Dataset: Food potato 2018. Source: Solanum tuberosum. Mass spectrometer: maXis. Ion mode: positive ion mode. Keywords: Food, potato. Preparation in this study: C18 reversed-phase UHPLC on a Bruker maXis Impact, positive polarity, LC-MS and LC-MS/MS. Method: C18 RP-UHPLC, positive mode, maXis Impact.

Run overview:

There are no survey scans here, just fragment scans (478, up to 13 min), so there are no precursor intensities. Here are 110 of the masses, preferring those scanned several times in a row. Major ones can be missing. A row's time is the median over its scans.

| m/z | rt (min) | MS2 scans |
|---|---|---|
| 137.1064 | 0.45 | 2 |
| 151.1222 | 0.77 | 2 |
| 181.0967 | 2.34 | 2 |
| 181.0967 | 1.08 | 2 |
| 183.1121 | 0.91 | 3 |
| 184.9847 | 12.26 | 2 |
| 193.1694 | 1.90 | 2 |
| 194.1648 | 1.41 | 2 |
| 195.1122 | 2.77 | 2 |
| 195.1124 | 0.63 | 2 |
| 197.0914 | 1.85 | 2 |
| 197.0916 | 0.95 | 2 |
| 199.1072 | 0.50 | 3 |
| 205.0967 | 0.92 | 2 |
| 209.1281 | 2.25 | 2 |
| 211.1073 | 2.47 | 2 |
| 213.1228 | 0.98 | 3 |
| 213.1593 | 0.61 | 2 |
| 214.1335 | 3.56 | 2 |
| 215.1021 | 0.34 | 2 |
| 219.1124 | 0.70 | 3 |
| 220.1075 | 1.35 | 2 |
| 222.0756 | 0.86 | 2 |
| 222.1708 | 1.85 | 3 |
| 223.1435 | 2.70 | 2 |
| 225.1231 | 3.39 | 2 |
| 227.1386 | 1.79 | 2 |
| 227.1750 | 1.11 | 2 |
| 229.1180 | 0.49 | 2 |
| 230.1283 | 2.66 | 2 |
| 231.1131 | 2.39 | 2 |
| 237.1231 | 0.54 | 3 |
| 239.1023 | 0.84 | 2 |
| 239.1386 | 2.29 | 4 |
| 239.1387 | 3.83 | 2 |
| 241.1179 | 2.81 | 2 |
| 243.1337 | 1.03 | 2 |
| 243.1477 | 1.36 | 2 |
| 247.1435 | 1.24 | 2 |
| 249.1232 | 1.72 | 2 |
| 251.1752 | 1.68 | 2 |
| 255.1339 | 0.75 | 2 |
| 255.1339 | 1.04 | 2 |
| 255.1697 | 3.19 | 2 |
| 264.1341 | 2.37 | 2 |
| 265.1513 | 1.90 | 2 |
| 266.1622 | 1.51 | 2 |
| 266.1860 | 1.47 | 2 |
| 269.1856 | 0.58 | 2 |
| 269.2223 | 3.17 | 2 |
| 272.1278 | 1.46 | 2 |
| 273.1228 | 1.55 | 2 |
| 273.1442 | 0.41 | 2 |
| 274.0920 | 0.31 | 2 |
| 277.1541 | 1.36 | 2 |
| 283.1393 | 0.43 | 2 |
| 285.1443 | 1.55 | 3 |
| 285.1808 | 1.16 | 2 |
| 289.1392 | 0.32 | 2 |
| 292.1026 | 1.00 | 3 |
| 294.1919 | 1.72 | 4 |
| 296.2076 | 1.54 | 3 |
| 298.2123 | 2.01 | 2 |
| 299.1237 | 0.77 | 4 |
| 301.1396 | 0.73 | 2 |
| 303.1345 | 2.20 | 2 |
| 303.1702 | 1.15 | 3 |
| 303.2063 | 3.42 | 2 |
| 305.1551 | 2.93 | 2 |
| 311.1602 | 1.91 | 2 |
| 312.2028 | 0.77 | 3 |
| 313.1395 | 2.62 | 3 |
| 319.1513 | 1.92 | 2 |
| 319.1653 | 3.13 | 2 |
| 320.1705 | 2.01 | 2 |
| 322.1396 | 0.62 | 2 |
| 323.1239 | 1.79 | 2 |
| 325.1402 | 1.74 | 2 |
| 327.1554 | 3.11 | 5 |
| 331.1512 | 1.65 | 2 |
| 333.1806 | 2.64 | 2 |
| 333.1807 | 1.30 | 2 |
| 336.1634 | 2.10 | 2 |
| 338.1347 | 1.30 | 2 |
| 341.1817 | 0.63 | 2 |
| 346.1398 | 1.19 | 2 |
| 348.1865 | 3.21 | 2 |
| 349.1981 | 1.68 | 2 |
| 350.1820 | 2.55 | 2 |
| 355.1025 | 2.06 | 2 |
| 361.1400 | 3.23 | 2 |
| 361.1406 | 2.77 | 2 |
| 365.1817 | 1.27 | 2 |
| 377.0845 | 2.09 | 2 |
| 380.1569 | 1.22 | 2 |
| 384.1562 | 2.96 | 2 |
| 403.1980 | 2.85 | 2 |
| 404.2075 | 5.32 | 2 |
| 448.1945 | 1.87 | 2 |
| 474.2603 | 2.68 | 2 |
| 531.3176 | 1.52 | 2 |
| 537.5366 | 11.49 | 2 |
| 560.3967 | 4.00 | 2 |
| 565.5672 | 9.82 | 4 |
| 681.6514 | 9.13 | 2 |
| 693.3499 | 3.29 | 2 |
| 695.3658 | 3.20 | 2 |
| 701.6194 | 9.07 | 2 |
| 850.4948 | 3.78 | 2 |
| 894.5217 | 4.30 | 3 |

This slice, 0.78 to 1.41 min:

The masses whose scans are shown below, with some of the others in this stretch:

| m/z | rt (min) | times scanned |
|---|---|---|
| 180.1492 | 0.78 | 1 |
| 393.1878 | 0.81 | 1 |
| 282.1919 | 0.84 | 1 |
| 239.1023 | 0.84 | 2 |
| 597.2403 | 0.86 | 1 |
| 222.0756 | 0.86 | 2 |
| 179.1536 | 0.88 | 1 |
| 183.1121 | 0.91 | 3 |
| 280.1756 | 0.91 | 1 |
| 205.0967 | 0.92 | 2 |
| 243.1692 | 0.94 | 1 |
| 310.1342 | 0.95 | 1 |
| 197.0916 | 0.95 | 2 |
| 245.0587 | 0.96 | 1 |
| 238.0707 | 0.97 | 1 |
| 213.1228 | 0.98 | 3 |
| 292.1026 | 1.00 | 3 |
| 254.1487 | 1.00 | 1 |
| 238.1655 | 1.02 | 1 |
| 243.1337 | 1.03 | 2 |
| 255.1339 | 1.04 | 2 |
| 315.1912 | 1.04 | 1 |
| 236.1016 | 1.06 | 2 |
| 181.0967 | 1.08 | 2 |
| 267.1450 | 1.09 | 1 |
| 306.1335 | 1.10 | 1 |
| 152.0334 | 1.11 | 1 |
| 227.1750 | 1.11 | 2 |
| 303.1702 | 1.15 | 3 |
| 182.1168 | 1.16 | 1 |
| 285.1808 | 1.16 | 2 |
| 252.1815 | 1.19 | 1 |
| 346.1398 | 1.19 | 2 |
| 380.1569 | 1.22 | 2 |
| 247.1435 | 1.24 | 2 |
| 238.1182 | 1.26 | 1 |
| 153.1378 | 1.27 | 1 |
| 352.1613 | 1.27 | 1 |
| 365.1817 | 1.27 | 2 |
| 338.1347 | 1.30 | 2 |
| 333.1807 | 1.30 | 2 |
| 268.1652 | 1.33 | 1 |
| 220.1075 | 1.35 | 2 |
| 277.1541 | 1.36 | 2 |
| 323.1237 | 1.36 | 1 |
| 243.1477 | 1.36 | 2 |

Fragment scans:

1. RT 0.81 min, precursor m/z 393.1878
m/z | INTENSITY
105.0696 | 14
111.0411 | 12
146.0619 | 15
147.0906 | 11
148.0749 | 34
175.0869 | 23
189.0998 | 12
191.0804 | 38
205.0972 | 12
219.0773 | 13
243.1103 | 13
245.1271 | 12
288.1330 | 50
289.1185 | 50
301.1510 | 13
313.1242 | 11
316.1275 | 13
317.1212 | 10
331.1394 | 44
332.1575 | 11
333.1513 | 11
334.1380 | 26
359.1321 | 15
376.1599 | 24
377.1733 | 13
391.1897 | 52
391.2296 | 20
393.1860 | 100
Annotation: Losses from the precursor: NH3 to 376.1599. By mass alone: 105.0696 C8H9+. Formula: undetermined. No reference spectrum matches.

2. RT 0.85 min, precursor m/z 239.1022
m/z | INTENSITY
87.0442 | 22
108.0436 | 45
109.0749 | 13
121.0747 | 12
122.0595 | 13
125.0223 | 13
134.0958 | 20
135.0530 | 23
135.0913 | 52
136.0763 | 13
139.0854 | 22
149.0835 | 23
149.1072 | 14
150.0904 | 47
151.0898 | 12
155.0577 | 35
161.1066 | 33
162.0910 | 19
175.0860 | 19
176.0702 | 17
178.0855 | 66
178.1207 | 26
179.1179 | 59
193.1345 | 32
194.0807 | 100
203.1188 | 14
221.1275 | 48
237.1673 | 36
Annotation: Likely formula C11H14N2O4 ([M+H]+, ion C11H15N2O4+).
Peak formulas, by exact mass: 87.0442: C4H7O2+; 108.0436: C6H6NO+; 109.0749: C6H9N2+; 121.0747: C7H9N2+; 122.0595: C7H8NO+; 125.0223: C6H5O3+; 134.0958: C9H12N+; 136.0763: C8H10NO+; 139.0854: C7H11N2O+; 150.0904: C9H12NO+ (C2H3NO3 lost); 161.1066: C10H13N2+ (CH2O4 lost); 162.0910: C10H12NO+ (CH3NO3 lost); 175.0860: C10H11N2O+ (CH2O2 + H2O lost); 176.0702: C10H10NO2+ (CH5NO2 lost); 178.0855: C10H12NO2+ (CH3NO2 lost); 194.0807: C10H12NO3+ (CH3NO lost)

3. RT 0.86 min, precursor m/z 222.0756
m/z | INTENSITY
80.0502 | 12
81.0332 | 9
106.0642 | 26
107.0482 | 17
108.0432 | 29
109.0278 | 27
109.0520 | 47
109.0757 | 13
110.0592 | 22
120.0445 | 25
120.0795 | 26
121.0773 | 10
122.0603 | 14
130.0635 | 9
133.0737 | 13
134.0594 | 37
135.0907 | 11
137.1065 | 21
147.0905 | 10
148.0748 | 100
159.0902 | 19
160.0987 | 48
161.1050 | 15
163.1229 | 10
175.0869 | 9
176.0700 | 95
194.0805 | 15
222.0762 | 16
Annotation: Elutes with scan 2, and the two masses fit one molecule, C11H14N2O4, as [M+H]+ there and [M+H-NH3]+ here. That would make the ion C11H12NO4+.
Structure candidates for C11H11NO4 [M+H]+, most likely first: 1-(4-hydroxyphenyl)-5-oxopyrrolidine-2-carboxylic acid, O=C(O)C1CCC(=O)N1c1ccc(O)cc1: 0.26; other: 0.74
Peak formulas, by exact mass: 80.0502: C5H6N+; 81.0332: C5H5O+; 106.0642: C7H8N+; 107.0482: C7H7O+; 108.0432: C6H6NO+; 109.0278: C6H5O2+; 110.0592: C6H8NO+; 120.0445: C7H6NO+; 120.0795: C8H10N+; 122.0603: C7H8NO+; 130.0635: C9H8N+ (C2H4O4 lost); 134.0594: C8H8NO+ (C3H4O3 lost); 148.0748: C9H10NO+ (C2H2O3 lost); 176.0700: C10H10NO2+ (CH2O2 lost); 194.0805: C10H12NO3+ (CO lost); 222.0762: C11H12NO4+ (precursor)

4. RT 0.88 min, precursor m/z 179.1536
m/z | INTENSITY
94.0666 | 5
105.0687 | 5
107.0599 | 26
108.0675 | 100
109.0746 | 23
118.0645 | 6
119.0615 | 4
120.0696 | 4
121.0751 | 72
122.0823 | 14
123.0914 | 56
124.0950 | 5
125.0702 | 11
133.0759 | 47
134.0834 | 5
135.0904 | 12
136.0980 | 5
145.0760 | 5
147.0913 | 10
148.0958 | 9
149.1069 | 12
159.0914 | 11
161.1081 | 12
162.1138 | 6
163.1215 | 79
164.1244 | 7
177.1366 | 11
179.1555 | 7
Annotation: Likely formula C11H18N2 ([M+H]+, ion C11H19N2+).
Peak formulas, by exact mass: 105.0687: C8H9+ (C3H10N2 lost); 107.0599: C6H7N2+ (C5H12 lost); 109.0746: C6H9N2+ (C5H10 lost); 121.0751: C7H9N2+ (C4H10 lost); 123.0914: C7H11N2+ (C4H8 lost); 163.1215: C10H15N2+ (CH4 lost); 179.1555: C11H19N2+ (precursor)

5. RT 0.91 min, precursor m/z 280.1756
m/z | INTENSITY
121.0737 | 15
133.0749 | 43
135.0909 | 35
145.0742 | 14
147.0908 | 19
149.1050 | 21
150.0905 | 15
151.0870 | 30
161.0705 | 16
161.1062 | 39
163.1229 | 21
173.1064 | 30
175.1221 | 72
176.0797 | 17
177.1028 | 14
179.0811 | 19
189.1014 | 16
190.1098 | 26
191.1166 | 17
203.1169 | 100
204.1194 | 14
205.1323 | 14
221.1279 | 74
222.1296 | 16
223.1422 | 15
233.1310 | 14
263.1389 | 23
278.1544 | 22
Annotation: Formula: undetermined. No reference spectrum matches.

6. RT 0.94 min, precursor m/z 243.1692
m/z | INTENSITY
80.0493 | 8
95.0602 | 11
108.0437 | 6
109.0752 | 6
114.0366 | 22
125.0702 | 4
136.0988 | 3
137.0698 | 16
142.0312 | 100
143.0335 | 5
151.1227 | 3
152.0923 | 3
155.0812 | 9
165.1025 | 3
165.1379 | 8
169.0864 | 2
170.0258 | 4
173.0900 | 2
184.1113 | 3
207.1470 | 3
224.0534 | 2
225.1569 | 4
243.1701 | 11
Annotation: By mass alone: 165.1379 C10H17N2+, 95.0602 C5H7N2+, 80.0493 C5H6N+. Formula: undetermined. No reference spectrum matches.

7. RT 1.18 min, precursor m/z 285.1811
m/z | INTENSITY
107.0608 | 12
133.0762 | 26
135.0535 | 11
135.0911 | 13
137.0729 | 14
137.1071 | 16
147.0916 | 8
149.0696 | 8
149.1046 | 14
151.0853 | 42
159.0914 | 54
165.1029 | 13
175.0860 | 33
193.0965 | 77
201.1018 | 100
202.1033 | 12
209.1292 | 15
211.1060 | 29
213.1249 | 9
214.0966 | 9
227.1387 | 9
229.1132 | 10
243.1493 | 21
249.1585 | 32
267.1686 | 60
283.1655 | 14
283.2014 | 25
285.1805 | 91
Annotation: Ion formula probably C14H25N2O4+.
Peak formulas, by exact mass: 107.0608: C6H7N2+; 133.0762: C8H9N2+; 135.0535: C7H7N2O+; 137.1071: C8H13N2+; 149.0696: C8H9N2O+; 151.0853: C8H11N2O+; 165.1029: C9H13N2O+; 201.1018: C12H13N2O+; 209.1292: C11H17N2O2+ (C3H8O2 lost); 211.1060: C10H15N2O3+ (C4H10O lost); 227.1387: C11H19N2O3+ (C3H6O lost); 249.1585: C14H21N2O2+ (2 H2O lost); 267.1686: C14H23N2O3+ (H2O lost); 285.1805: C14H25N2O4+ (precursor)

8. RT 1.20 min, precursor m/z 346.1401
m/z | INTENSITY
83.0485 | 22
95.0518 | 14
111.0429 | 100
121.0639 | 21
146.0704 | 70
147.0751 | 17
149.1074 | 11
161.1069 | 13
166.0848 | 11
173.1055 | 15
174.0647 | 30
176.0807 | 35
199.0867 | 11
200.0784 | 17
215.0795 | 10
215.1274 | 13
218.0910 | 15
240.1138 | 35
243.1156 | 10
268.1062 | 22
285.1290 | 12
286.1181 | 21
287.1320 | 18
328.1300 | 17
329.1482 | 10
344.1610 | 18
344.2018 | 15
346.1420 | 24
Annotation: Likely formula C17H19N3O5 ([M+H]+, ion C17H20N3O5+).
Peak formulas, by exact mass: 83.0485: C5H7O+; 111.0429: C6H7O2+; 121.0639: C8H9O+; 146.0704: C8H8N3+; 161.1069: C10H13N2+; 166.0848: C9H12NO2+; 173.1055: C11H13N2+; 174.0647: C9H8N3O+; 176.0807: C9H10N3O+; 199.0867: C12H11N2O+; 215.0795: C12H11N2O2+; 218.0910: C11H12N3O2+; 268.1062: C15H14N3O2+ (C2H6O3 lost); 286.1181: C15H16N3O3+ (C2H4O2 lost); 328.1300: C17H18N3O4+ (H2O lost); 346.1420: C17H20N3O5+ (precursor)

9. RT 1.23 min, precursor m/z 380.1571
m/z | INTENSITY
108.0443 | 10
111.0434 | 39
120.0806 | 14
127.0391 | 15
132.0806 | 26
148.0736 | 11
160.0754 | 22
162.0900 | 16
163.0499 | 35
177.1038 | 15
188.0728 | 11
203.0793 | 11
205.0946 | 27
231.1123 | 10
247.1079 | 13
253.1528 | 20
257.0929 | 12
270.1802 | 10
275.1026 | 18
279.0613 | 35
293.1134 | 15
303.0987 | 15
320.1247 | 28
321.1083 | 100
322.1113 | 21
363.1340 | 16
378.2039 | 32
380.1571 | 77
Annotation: Likely formula C16H21N5O6 ([M+H]+, ion C16H22N5O6+).
Peak formulas, by exact mass: 108.0443: C6H6NO+; 111.0434: C6H7O2+; 120.0806: C8H10N+; 127.0391: C6H7O3+; 132.0806: C9H10N+; 160.0754: C10H10NO+; 162.0900: C10H12NO+; 163.0499: C8H7N2O2+; 203.0793: C11H11N2O2+; 231.1123: C13H15N2O2+; 247.1079: C13H15N2O3+; 253.1528: C13H21N2O3+; 257.0929: C14H13N2O3+; 275.1026: C14H15N2O4+; 279.0613: C12H11N2O6+; 293.1134: C14H17N2O5+ (C2H5N3O lost); 303.0987: C15H15N2O5+ (CH7N3O lost); 320.1247: C15H18N3O5+ (CH4N2O lost); 321.1083: C15H17N2O6+ (CH5N3 lost); 380.1571: C16H22N5O6+ (precursor)

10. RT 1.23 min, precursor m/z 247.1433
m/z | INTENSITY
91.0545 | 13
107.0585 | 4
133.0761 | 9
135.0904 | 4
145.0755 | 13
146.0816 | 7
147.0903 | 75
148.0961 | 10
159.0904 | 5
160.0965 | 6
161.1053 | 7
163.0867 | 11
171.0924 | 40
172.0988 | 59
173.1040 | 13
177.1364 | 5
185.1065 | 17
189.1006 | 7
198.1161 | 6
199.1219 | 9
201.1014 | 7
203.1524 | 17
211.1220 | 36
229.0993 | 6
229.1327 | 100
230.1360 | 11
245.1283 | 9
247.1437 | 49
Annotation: Composition C14H19N2O2+; not identified further.
Peak formulas, by exact mass: 91.0545: C7H7+; 107.0585: C6H7N2+; 133.0761: C8H9N2+; 145.0755: C9H9N2+; 159.0904: C10H11N2+ (C4H8O2 lost); 161.1053: C10H13N2+ (C4H6O2 lost); 163.0867: C9H11N2O+ (C5H8O lost); 171.0924: C11H11N2+ (C3H8O2 lost); 177.1364: C11H17N2+ (C3H2O2 lost); 185.1065: C12H13N2+ (C2H6O2 lost); 189.1006: C11H13N2O+ (C3H6O lost); 199.1219: C13H15N2+ (CH4O2 lost); 201.1014: C12H13N2O+ (C2H6O lost); 203.1524: C13H19N2+ (CO2 lost); 211.1220: C14H15N2+ (2 H2O lost); 229.1327: C14H17N2O+ (H2O lost); 247.1437: C14H19N2O2+ (precursor)

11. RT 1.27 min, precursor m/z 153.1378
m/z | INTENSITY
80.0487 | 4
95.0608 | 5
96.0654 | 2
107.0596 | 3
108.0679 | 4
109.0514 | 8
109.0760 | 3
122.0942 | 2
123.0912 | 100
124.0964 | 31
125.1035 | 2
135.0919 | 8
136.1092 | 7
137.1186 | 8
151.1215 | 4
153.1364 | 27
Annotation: Composition C9H17N2+; not identified further. Likely class: Azoles.
Peak formulas, by exact mass: 95.0608: C5H7N2+ (C4H10 lost); 123.0912: C7H11N2+ (C2H6 lost); 153.1364: C9H17N2+ (precursor)

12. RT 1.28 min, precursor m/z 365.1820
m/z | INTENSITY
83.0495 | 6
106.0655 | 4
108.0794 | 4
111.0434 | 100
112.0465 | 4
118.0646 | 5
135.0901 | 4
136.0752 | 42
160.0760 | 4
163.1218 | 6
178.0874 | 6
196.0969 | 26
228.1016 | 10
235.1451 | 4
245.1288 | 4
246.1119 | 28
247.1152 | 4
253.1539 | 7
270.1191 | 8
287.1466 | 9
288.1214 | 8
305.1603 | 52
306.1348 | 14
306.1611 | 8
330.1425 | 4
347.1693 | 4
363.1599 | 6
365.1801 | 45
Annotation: Ion formula probably C17H25N4O5+.
Peak formulas, by exact mass: 83.0495: C5H7O+; 106.0655: C7H8N+; 108.0794: C7H10N+; 111.0434: C6H7O2+; 118.0646: C8H8N+; 136.0752: C8H10NO+; 163.1218: C10H15N2+; 196.0969: C10H14NO3+; 228.1016: C14H14NO2+; 235.1451: C13H19N2O2+; 246.1119: C14H16NO3+; 253.1539: C13H21N2O3+; 288.1214: C16H18NO4+ (CH7N3O lost); 305.1603: C15H21N4O3+ (C2H4O2 lost); 306.1348: C16H20NO5+ (CH5N3 lost); 330.1425: C17H20N3O4+ (H2O + NH3 lost); 365.1801: C17H25N4O5+ (precursor)

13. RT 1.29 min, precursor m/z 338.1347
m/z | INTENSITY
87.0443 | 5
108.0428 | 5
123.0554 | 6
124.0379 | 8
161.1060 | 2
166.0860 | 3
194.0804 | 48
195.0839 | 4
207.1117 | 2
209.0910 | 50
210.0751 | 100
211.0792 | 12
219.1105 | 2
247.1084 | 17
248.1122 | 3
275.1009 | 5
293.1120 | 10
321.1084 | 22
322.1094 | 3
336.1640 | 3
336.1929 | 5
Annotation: Composition C15H20N3O6+; not identified further. Likely class: Carboxylic acids and derivatives.
Peak formulas, by exact mass: 87.0443: C4H7O2+; 108.0428: C6H6NO+; 123.0554: C6H7N2O+; 124.0379: C6H6NO2+; 194.0804: C10H12NO3+; 209.0910: C10H13N2O3+; 210.0751: C10H12NO4+; 247.1084: C13H15N2O3+ (C2H5NO3 lost); 275.1009: C14H15N2O4+ (CH5NO2 lost); 293.1120: C14H17N2O5+ (CH3NO lost); 321.1084: C15H17N2O6+ (NH3 lost)

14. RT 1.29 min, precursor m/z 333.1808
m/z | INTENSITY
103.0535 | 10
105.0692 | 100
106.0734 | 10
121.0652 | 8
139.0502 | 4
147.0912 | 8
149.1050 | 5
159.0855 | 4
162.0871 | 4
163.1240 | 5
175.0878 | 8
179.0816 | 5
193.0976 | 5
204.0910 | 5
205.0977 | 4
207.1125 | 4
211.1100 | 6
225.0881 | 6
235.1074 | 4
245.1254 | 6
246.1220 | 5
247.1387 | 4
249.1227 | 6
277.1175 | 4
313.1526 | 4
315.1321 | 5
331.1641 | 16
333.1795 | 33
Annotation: Ion formula probably C18H25N2O4+. A better scan would help confirm this.
Peak formulas, by exact mass: 103.0535: C8H7+; 105.0692: C8H9+; 121.0652: C8H9O+; 139.0502: C6H7N2O2+; 179.0816: C9H11N2O2+; 193.0976: C10H13N2O2+; 205.0977: C11H13N2O2+; 207.1125: C11H15N2O2+; 211.1100: C15H15O+; 225.0881: C15H13O2+; 235.1074: C12H15N2O3+ (C6H10O lost); 245.1254: C14H17N2O2+ (C4H8O2 lost); 249.1227: C13H17N2O3+ (C5H8O lost); 277.1175: C14H17N2O4+ (C4H8 lost); 333.1795: C18H25N2O4+ (precursor)

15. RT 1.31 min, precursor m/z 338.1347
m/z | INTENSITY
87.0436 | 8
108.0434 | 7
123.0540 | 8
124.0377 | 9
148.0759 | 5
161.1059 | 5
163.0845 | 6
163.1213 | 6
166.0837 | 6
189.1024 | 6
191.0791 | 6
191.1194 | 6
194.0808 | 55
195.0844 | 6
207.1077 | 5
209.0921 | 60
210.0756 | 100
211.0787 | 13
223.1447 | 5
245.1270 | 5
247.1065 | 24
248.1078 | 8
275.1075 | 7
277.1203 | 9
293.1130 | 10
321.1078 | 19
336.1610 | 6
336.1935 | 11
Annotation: Composition C15H20N3O6+; not identified further. Likely class: Carboxylic acids and derivatives.
Peak formulas, by exact mass: 87.0436: C4H7O2+; 108.0434: C6H6NO+; 123.0540: C6H7N2O+; 124.0377: C6H6NO2+; 148.0759: C9H10NO+; 161.1059: C10H13N2+; 163.0845: C9H11N2O+; 163.1213: C10H15N2+; 189.1024: C11H13N2O+; 191.0791: C10H11N2O2+; 194.0808: C10H12NO3+; 209.0921: C10H13N2O3+; 210.0756: C10H12NO4+; 223.1447: C12H19N2O2+; 245.1270: C14H17N2O2+ (CH3NO4 lost); 247.1065: C13H15N2O3+ (C2H5NO3 lost); 293.1130: C14H17N2O5+ (CH3NO lost); 321.1078: C15H17N2O6+ (NH3 lost)

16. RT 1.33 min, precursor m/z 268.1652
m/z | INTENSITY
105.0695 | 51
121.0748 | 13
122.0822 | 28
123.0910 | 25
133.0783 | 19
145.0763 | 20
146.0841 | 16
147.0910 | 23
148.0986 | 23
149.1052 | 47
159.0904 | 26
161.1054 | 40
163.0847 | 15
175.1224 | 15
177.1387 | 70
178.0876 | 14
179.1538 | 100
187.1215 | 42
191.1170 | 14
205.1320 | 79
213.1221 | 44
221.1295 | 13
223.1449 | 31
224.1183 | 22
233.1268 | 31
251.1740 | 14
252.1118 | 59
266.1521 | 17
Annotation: Ion formula probably C13H22N3O3+.
Peak formulas, by exact mass: 105.0695: C8H9+; 121.0748: C7H9N2+; 123.0910: C7H11N2+; 145.0763: C9H9N2+; 159.0904: C10H11N2+; 161.1054: C10H13N2+; 163.0847: C9H11N2O+; 175.1224: C11H15N2+ (C2H7NO3 lost); 177.1387: C11H17N2+ (C2H5NO3 lost); 179.1538: C11H19N2+ (C2H3NO3 lost); 187.1215: C12H15N2+; 191.1170: C11H15N2O+ (C2H7NO2 lost); 205.1320: C12H17N2O+ (CH5NO2 lost); 213.1221: C10H17N2O3+ (C3H5N lost); 221.1295: C12H17N2O2+ (CH5NO lost); 223.1449: C12H19N2O2+ (CH3NO lost); 233.1268: C13H17N2O2+ (H2O + NH3 lost)

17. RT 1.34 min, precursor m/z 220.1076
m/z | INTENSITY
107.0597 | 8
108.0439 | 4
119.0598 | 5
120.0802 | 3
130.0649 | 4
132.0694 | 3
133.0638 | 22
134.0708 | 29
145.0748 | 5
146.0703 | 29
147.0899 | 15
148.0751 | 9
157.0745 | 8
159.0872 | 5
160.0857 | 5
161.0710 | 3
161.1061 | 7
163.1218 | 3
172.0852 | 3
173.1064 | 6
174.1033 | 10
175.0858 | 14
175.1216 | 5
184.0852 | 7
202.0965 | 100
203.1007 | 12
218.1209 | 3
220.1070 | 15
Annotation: Likely formula C11H13N3O2 ([M+H]+, ion C11H14N3O2+).
Peak formulas, by exact mass: 107.0597: C6H7N2+; 119.0598: C7H7N2+; 133.0638: C9H9O+ (C2H5N3O lost); 134.0708: C7H8N3+ (C4H6O2 lost); 145.0748: C9H9N2+ (C2H5NO2 lost); 146.0703: C8H8N3+ (C3H6O2 lost); 157.0745: C10H9N2+ (CH5NO2 lost); 160.0857: C9H10N3+ (C2H4O2 lost); 161.1061: C10H13N2+ (CHNO2 lost); 174.1033: C10H12N3+ (CH2O2 lost); 175.0858: C10H11N2O+ (CH3NO lost); 184.0852: C11H10N3+ (2 H2O lost); 202.0965: C11H12N3O+ (H2O lost); 220.1070: C11H14N3O2+ (precursor)

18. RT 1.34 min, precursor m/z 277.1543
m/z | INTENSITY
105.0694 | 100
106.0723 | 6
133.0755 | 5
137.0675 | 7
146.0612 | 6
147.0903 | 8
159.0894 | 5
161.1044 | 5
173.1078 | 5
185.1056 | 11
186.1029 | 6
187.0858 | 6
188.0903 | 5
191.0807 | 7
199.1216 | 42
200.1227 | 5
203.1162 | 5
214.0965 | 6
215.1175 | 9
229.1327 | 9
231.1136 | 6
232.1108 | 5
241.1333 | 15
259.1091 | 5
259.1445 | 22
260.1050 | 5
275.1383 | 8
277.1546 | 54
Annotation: Composition C15H21N2O3+; not identified further.
Peak formulas, by exact mass: 105.0694: C8H9+; 133.0755: C8H9N2+; 159.0894: C10H11N2+; 173.1078: C11H13N2+; 185.1056: C12H13N2+ (C3H8O3 lost); 187.0858: C11H11N2O+ (C4H10O2 lost); 191.0807: C10H11N2O2+ (C5H10O lost); 199.1216: C13H15N2+ (C2H6O3 lost); 203.1162: C12H15N2O+ (C3H6O2 lost); 215.1175: C13H15N2O+ (C2H6O2 lost); 229.1327: C14H17N2O+ (CH4O2 lost); 231.1136: C13H15N2O2+ (C2H6O lost); 241.1333: C15H17N2O+ (2 H2O lost); 259.1445: C15H19N2O2+ (H2O lost); 277.1546: C15H21N2O3+ (precursor)

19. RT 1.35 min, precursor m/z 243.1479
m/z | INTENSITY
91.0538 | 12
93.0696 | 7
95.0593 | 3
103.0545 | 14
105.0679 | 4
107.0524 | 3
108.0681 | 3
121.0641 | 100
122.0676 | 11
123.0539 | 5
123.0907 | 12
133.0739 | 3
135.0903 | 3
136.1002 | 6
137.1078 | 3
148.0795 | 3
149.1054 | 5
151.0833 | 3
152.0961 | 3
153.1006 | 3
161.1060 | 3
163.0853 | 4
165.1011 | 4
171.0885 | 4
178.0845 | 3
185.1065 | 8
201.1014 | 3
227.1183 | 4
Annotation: Formula candidates: C15H19N2O+ 0.66. The first would be C15H18N2O as [M+H]+. Under C15H19N2O+: assigned ions: 185.1065 C12H13N2+, 123.0907 C7H11N2+, 123.0539 C6H7N2O+, 121.0641 C8H9O+, 105.0679 C8H9+, 103.0545 C8H7+, 93.0696 C7H9+, 91.0538 C7H7+. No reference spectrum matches.

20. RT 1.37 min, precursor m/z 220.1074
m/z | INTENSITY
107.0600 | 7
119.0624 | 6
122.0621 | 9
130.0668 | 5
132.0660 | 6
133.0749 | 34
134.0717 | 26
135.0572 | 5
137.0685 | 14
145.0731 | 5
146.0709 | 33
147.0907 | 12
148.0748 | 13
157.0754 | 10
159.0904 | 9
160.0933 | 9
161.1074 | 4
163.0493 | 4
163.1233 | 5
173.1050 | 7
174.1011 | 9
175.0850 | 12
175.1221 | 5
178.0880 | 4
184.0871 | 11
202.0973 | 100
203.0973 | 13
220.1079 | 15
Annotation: Likely formula C11H13N3O2 ([M+H]+, ion C11H14N3O2+).
Peak formulas, by exact mass: 107.0600: C6H7N2+; 133.0749: C8H9N2+ (C3H5NO2 lost); 146.0709: C8H8N3+ (C3H6O2 lost); 148.0748: C9H10NO+ (C2H4N2O lost); 157.0754: C10H9N2+ (CH5NO2 lost); 159.0904: C10H11N2+ (CH3NO2 lost); 161.1074: C10H13N2+ (CHNO2 lost); 163.0493: C8H7N2O2+ (C3H7N lost); 174.1011: C10H12N3+ (CH2O2 lost); 175.0850: C10H11N2O+ (CH3NO lost); 184.0871: C11H10N3+ (2 H2O lost); 202.0973: C11H12N3O+ (H2O lost); 220.1079: C11H14N3O2+ (precursor)

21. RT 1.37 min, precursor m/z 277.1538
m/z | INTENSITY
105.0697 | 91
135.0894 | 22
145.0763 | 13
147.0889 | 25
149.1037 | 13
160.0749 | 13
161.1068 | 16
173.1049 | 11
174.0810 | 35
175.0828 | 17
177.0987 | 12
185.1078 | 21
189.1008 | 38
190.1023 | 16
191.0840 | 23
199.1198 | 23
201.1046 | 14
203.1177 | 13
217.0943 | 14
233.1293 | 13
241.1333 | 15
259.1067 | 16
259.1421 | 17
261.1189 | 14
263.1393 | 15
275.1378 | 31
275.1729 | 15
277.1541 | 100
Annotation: Composition C15H21N2O3+; not identified further. A better scan would help confirm this.
Peak formulas, by exact mass: 105.0697: C8H9+; 145.0763: C9H9N2+; 160.0749: C10H10NO+; 161.1068: C10H13N2+; 173.1049: C11H13N2+; 185.1078: C12H13N2+ (C3H8O3 lost); 189.1008: C11H13N2O+ (C4H8O2 lost); 203.1177: C12H15N2O+ (C3H6O2 lost); 217.0943: C12H13N2O2+ (C3H8O lost); 233.1293: C13H17N2O2+ (C2H4O lost); 241.1333: C15H17N2O+ (2 H2O lost); 259.1421: C15H19N2O2+ (H2O lost); 263.1393: C14H19N2O3+ (CH2 lost); 277.1541: C15H21N2O3+ (precursor)

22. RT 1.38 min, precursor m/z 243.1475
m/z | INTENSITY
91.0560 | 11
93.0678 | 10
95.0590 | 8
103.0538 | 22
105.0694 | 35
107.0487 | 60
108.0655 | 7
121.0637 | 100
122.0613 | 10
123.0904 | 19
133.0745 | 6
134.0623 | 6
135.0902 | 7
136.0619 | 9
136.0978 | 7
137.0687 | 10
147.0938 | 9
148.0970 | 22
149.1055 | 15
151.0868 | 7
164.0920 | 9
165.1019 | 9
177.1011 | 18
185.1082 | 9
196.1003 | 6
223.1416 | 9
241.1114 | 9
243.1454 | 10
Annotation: Ion formula probably C15H19N2O+.
Peak formulas, by exact mass: 93.0678: C7H9+; 95.0590: C5H7N2+; 103.0538: C8H7+; 105.0694: C8H9+; 107.0487: C7H7O+; 121.0637: C8H9O+; 123.0904: C7H11N2+; 133.0745: C8H9N2+; 137.0687: C7H9N2O+; 151.0868: C8H11N2O+ (C7H8 lost); 165.1019: C9H13N2O+ (C6H6 lost); 177.1011: C10H13N2O+ (C5H6 lost); 185.1082: C12H13N2+ (C3H6O lost); 243.1454: C15H19N2O+ (precursor)

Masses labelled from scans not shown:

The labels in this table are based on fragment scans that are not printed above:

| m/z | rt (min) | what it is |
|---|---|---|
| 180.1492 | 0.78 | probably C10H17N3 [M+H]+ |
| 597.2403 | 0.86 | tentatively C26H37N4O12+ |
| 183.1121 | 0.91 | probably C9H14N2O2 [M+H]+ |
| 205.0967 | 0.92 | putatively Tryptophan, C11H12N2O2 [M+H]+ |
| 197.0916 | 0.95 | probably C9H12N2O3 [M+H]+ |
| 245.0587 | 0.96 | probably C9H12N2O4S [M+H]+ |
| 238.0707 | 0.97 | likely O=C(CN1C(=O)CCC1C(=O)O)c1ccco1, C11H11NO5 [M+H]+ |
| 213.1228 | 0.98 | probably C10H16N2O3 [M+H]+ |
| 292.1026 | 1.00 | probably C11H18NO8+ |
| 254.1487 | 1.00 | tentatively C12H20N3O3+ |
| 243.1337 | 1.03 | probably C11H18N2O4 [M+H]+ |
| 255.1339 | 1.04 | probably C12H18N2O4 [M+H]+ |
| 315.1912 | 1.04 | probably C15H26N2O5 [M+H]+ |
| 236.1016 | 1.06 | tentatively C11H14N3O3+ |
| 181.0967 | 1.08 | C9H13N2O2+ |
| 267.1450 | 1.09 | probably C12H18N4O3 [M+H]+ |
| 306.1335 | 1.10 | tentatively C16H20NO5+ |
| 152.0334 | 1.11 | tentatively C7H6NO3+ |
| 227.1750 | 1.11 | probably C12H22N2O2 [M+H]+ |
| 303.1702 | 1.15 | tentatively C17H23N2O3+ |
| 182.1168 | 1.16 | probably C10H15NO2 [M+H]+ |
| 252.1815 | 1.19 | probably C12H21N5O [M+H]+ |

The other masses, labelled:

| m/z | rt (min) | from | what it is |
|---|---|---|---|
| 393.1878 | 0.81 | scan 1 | unknown |
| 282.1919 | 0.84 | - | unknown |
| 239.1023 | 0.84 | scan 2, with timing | probably [M+NH4]+ of the molecule that gives 222.0756 (C11H11NO4) |
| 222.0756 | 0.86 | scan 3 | probably C11H11NO4 [M+H]+ |
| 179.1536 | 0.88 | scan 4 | probably C11H18N2 [M+H]+ |
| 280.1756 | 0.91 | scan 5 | unknown |
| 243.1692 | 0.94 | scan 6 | unknown |
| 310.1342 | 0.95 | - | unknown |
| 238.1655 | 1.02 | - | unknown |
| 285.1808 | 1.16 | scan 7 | tentatively C14H25N2O4+ |
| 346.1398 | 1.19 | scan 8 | probably C17H19N3O5 [M+H]+ |
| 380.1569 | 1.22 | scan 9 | probably C16H21N5O6 [M+H]+ |
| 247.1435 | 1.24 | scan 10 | C14H19N2O2+ |
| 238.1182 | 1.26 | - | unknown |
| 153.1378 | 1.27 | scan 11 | C9H17N2+ |
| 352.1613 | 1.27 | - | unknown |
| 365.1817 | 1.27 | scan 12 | tentatively C17H25N4O5+ |
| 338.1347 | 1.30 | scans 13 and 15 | C15H20N3O6+ |
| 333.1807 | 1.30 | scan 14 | tentatively C18H25N2O4+ |
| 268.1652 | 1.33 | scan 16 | tentatively C13H22N3O3+ |
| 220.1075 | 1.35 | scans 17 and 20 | probably C11H13N3O2 [M+H]+ |
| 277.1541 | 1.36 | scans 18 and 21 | C15H21N2O3+ |
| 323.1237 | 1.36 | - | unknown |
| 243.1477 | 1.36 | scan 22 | tentatively C15H19N2O+ |

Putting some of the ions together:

- At 0.86 min, 2 masses probably come from one molecule, C11H11NO4: 222.0756 [M+H]+ and 239.1023 [M+NH4]+.